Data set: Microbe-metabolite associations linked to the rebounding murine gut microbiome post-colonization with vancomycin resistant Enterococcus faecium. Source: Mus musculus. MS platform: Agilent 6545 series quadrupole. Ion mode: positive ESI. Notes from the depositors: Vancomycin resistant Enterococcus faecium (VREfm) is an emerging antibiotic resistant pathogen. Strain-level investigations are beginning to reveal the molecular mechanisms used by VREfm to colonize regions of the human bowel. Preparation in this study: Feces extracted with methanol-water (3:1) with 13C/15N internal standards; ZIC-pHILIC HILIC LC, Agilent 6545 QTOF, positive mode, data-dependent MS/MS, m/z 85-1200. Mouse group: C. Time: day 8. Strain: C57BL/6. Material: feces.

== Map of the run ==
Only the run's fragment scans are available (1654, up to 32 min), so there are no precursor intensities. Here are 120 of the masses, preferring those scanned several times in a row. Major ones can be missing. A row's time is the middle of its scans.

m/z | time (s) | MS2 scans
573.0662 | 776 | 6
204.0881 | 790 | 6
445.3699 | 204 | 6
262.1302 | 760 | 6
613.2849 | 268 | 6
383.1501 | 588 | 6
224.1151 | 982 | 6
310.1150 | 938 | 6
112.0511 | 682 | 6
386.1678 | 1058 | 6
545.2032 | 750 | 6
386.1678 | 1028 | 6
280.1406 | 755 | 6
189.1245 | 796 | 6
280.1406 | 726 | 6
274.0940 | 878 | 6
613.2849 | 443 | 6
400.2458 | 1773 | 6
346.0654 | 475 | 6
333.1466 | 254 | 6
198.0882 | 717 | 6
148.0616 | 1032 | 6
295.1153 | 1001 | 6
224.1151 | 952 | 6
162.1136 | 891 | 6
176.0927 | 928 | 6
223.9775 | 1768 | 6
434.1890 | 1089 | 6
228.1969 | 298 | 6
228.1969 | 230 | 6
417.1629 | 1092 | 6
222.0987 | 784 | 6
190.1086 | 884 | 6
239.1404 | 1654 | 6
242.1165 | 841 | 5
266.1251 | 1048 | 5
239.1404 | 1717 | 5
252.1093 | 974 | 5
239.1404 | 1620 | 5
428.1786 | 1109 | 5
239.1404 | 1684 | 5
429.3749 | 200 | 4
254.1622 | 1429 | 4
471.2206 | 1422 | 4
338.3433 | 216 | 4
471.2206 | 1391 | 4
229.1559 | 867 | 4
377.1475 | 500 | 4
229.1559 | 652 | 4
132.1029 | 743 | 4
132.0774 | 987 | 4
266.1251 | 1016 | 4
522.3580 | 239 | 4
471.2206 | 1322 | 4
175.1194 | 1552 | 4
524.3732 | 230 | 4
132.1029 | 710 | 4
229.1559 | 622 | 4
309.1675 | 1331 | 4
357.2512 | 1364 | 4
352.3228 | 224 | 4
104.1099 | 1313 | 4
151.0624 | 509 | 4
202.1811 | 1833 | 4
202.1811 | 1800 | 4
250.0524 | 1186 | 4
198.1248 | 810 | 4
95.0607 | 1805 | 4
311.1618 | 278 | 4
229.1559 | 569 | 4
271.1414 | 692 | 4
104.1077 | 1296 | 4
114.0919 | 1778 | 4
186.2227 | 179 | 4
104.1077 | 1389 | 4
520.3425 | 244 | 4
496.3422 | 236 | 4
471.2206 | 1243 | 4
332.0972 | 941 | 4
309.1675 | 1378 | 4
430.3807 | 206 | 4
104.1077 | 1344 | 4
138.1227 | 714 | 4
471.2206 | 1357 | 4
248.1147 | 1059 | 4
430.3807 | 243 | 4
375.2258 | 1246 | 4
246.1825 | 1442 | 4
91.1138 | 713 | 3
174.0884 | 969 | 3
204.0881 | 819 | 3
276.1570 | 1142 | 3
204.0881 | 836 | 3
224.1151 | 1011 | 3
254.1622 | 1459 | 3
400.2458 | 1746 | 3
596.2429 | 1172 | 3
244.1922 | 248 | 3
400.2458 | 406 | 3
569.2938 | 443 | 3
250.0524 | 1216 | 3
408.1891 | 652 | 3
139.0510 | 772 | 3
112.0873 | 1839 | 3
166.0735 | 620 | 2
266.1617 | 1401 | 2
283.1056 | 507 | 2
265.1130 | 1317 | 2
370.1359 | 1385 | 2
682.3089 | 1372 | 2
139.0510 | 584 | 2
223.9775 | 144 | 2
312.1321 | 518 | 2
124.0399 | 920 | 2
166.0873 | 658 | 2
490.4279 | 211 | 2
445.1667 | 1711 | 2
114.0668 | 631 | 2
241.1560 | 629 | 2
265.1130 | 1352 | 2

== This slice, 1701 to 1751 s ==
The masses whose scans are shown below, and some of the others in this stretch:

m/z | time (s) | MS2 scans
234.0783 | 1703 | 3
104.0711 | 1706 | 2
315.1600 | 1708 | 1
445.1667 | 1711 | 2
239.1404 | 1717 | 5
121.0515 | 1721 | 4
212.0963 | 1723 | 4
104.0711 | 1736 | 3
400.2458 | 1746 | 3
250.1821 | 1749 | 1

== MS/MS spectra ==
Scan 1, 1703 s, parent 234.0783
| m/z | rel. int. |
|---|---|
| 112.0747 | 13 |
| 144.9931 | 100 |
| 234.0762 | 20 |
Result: Ion C7H17NNaO4S+, likely [M+Na]+ of C7H17NO4S; structure open. (p = 0.87). Class: Organic sulfonic acids and derivatives.
Peak assignments: 112.0747 = C6H10NO+ | 144.9931 = C3H6NaO3S+ (C4H11NO lost) | 234.0762 = precursor
Possible structures for C7H17NO4S [M+Na]+ (probability): C[N+](C)(CCO)CCCS(=O)(=O)[O-], p=0.32 | none of these, p=0.68

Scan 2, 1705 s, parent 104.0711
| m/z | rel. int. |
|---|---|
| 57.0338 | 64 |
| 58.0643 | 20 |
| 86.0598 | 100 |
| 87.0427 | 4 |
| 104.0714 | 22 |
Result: Tentatively 3-aminoisobutanoic acid, CC(CN)C(=O)O or a related isomer (C4H9NO2, [M+H]+). (p = 0.70).
Peak assignments: 57.0338 = C3H5O+ (CH5NO lost) | 58.0643 = C3H8N+ (CH2O2 lost) | 86.0598 = C4H8NO+ (H2O lost) | 104.0714 = precursor
Possible structures for C4H9NO2 [M+H]+ (probability): 3-aminoisobutanoic acid, CC(CN)C(=O)O, p=0.40 | none of these, p=0.60

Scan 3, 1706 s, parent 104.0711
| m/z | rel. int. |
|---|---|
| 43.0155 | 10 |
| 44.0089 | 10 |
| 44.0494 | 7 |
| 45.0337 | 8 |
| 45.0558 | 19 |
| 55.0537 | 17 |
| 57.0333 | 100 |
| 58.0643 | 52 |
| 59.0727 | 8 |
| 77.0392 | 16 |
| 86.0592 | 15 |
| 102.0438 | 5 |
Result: Likely 3-aminoisobutanoic acid, CC(CN)C(=O)O or a close isomer (C4H9NO2, [M+H]+). (p = 0.76). Class: Carboxylic acids and derivatives.
Peak assignments: 44.0494 = C2H6N+ (C2H4O2 lost) | 45.0337 = C2H5O+ (C2H5NO lost) | 57.0333 = C3H5O+ (CH5NO lost) | 58.0643 = C3H8N+ (CH2O2 lost) | 86.0592 = C4H8NO+ (H2O lost)
Possible structures for C4H9NO2 [M+H]+ (probability): 3-aminoisobutanoic acid, CC(CN)C(=O)O, p=0.44 | none of these, p=0.56

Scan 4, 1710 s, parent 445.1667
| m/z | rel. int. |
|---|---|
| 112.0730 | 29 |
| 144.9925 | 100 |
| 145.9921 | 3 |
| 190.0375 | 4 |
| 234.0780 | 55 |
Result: Ion formula probably C14H34N2NaO8S2+. (p = 0.69).
Peak assignments: 112.0730 = C4H11NNaO+

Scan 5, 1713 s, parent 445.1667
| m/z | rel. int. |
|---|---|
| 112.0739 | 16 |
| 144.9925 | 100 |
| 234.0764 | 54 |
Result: Ion formula probably C14H34N2NaO8S2+. (p = 0.69).
Peak assignments: 112.0739 = C4H11NNaO+

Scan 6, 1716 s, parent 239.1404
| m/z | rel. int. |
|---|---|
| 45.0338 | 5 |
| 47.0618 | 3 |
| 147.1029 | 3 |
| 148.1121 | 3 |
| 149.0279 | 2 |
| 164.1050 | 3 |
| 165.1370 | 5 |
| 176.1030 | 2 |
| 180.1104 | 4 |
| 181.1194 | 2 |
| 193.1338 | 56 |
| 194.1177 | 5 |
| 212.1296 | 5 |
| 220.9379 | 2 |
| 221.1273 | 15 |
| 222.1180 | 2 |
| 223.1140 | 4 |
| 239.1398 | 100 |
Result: The ion is C12H19N2O3+. A better scan would help confirm this. (p = 0.96).
Peak assignments: 45.0338 = C2H5O+ | 148.1121 = C10H14N+ (C2H5NO3 lost) | 193.1338 = C11H17N2O+ (CH2O2 lost) | 194.1177 = C11H16NO2+ (CH3NO lost) | 221.1273 = C12H17N2O2+ (H2O lost) | 239.1398 = precursor
Possible structures for C12H18N2O3 [M+H]+ (probability): O=C(O)C1C2CNCC(C2)C2CCCC(=O)N21, p=0.04 | 2-amino-6-(2-formyl-5-methylpyrrol-1-yl)hexanoic acid, Cc1ccc(C=O)n1CCCCC(N)C(=O)O (in silico), p=0.04 | O=C(O)C1CC2(CN1)CC1(CCCC1)NC2=O, p=0.03 | none of these, p=0.89

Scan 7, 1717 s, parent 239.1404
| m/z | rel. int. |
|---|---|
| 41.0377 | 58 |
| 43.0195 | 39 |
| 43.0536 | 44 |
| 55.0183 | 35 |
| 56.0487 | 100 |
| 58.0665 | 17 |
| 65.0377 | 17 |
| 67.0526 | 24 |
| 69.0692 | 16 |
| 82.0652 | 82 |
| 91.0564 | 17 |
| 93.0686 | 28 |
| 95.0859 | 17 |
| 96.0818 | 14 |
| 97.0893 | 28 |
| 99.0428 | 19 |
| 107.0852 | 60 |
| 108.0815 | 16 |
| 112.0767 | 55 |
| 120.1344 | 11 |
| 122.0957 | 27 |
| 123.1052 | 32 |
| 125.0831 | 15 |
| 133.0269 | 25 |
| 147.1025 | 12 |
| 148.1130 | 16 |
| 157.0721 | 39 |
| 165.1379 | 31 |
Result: Ion formula probably C12H19N2O3+. (p = 0.83).
Peak assignments: 41.0377 = C3H5+ | 43.0536 = C3H7+ | 55.0183 = C3H3O+ | 56.0487 = C3H6N+ | 65.0377 = C5H5+ | 69.0692 = C5H9+ | 82.0652 = C5H8N+ | 95.0859 = C7H11+ | 107.0852 = C8H11+ | 108.0815 = C7H10N+ | 122.0957 = C8H12N+ | 165.1379 = C10H17N2+ (C2H2O3 lost)

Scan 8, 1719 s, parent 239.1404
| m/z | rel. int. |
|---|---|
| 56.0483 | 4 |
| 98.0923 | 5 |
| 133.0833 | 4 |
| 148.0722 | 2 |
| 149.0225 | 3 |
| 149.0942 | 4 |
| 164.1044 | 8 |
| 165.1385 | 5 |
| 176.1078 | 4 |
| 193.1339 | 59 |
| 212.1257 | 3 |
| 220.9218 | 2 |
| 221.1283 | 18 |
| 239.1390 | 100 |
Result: Ion C12H19N2O3+, likely [M+H]+ of C12H18N2O3; structure open. A better scan would help confirm this. (p = 0.75).
Peak assignments: 165.1385 = C10H17N2+ (C2H2O3 lost) | 193.1339 = C11H17N2O+ (CH2O2 lost) | 221.1283 = C12H17N2O2+ (H2O lost) | 239.1390 = precursor

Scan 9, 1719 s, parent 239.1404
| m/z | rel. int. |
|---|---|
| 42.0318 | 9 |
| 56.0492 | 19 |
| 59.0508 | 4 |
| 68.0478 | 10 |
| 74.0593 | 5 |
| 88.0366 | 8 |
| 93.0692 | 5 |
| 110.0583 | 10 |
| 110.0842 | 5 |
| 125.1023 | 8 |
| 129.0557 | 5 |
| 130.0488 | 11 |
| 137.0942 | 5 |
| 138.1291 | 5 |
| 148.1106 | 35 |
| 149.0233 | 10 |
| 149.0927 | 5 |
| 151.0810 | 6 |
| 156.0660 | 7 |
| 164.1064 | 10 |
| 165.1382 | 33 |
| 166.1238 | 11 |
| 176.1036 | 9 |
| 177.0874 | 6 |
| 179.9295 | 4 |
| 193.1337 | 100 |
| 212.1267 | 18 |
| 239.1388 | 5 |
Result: The ion is C12H19N2O3+. A better scan would help confirm this. (p = 0.96).
Peak assignments: 56.0492 = C3H6N+ | 74.0593 = C3H8NO+ | 93.0692 = C7H9+ | 130.0488 = C5H8NO3+ | 149.0927 = C5H13N2O3+ (C7H6 lost) | 156.0660 = C7H10NO3+ (C5H9N lost) | 164.1064 = C10H14NO+ (C2H5NO2 lost) | 165.1382 = C10H17N2+ (C2H2O3 lost) | 193.1337 = C11H17N2O+ (CH2O2 lost) | 239.1388 = precursor
Possible structures for C12H18N2O3 [M+H]+ (probability): O=C(O)C1C2CNCC(C2)C2CCCC(=O)N21, p=0.04 | 2-amino-6-(2-formyl-5-methylpyrrol-1-yl)hexanoic acid, Cc1ccc(C=O)n1CCCCC(N)C(=O)O (in silico), p=0.04 | O=C(O)C1CC2(CN1)CC1(CCCC1)NC2=O, p=0.03 | none of these, p=0.89

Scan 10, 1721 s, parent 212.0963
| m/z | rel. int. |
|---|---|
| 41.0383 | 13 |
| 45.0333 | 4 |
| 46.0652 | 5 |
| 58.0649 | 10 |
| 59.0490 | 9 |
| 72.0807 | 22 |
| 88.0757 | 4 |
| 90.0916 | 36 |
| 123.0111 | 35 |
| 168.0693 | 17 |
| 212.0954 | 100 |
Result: The ion is C7H18NO4S+. (p = 1.00). Class: Organic sulfonic acids and derivatives.
Peak assignments: 41.0383 = C3H5+ | 45.0333 = C2H5O+ | 46.0652 = C2H8N+ | 58.0649 = C3H8N+ | 59.0490 = C3H7O+ | 72.0807 = C4H10N+ | 88.0757 = C4H10NO+ | 90.0916 = C4H12NO+ | 123.0111 = C3H7O3S+ (C4H11NO lost) | 168.0693 = C5H14NO3S+ (C2H4O lost) | 212.0954 = precursor

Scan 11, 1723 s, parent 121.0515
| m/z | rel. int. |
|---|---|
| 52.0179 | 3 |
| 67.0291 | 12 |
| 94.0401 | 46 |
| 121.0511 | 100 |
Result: [M+H]+ of C5H4N4, probably Purine, c1ncc2nc[nH]c2n1. (p = 0.86).
Peak assignments: 52.0179 = C3H2N+ (C2H3N3 lost) | 67.0291 = C3H3N2+ (C2H2N2 lost) | 94.0401 = C4H4N3+ (HCN lost) | 121.0511 = precursor
Possible structures for C5H4N4 [M+H]+ (probability): Purine, c1ncc2nc[nH]c2n1, p=0.86 | none of these, p=0.14

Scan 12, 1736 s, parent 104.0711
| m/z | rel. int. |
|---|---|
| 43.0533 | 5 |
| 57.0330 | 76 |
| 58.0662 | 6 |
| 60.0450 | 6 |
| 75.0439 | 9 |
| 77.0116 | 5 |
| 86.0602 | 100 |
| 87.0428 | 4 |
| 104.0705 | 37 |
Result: Tentatively 3-aminoisobutanoic acid, CC(CN)C(=O)O or a related isomer (C4H9NO2, [M+H]+). (p = 0.68).
Peak assignments: 43.0533 = C3H7+ (CH3NO2 lost) | 57.0330 = C3H5O+ (CH5NO lost) | 60.0450 = C2H6NO+ (C2H4O lost) | 75.0439 = C3H7O2+ (CH3N lost) | 86.0602 = C4H8NO+ (H2O lost) | 104.0705 = precursor
Possible structures for C4H9NO2 [M+H]+ (probability): 3-aminoisobutanoic acid, CC(CN)C(=O)O, p=0.39 | none of these, p=0.61

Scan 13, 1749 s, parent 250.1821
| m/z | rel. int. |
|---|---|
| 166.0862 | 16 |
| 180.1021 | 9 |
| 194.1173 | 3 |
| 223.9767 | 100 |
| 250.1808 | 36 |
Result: Ion formula probably C15H24NO2+. Much of the strong signal is not assigned to this ion.

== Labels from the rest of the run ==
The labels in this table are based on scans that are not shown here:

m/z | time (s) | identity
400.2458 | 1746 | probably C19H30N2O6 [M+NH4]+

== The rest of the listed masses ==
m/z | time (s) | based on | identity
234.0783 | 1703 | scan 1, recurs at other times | probably C7H17NO4S [M+Na]+ (perhaps background, or a peak's tail)
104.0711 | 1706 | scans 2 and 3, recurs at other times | likely 3-aminoisobutanoic acid or an isomer, C4H9NO2 [M+H]+ (perhaps background, or a peak's tail)
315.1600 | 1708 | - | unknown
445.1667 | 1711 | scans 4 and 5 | tentatively C14H34N2NaO8S2+
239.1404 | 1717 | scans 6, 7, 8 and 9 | probably C12H18N2O3 [M+H]+
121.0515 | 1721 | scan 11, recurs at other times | likely Purine, C5H4N4 [M+H]+ (perhaps background, or a peak's tail)
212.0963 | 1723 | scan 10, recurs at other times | C7H18NO4S+ (perhaps background, or a peak's tail)
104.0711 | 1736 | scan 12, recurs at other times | tentatively 3-aminoisobutanoic acid or an isomer, C4H9NO2 [M+H]+ (perhaps background, or a peak's tail)
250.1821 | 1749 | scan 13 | tentatively C15H24NO2+ (the spectrum may be mixed)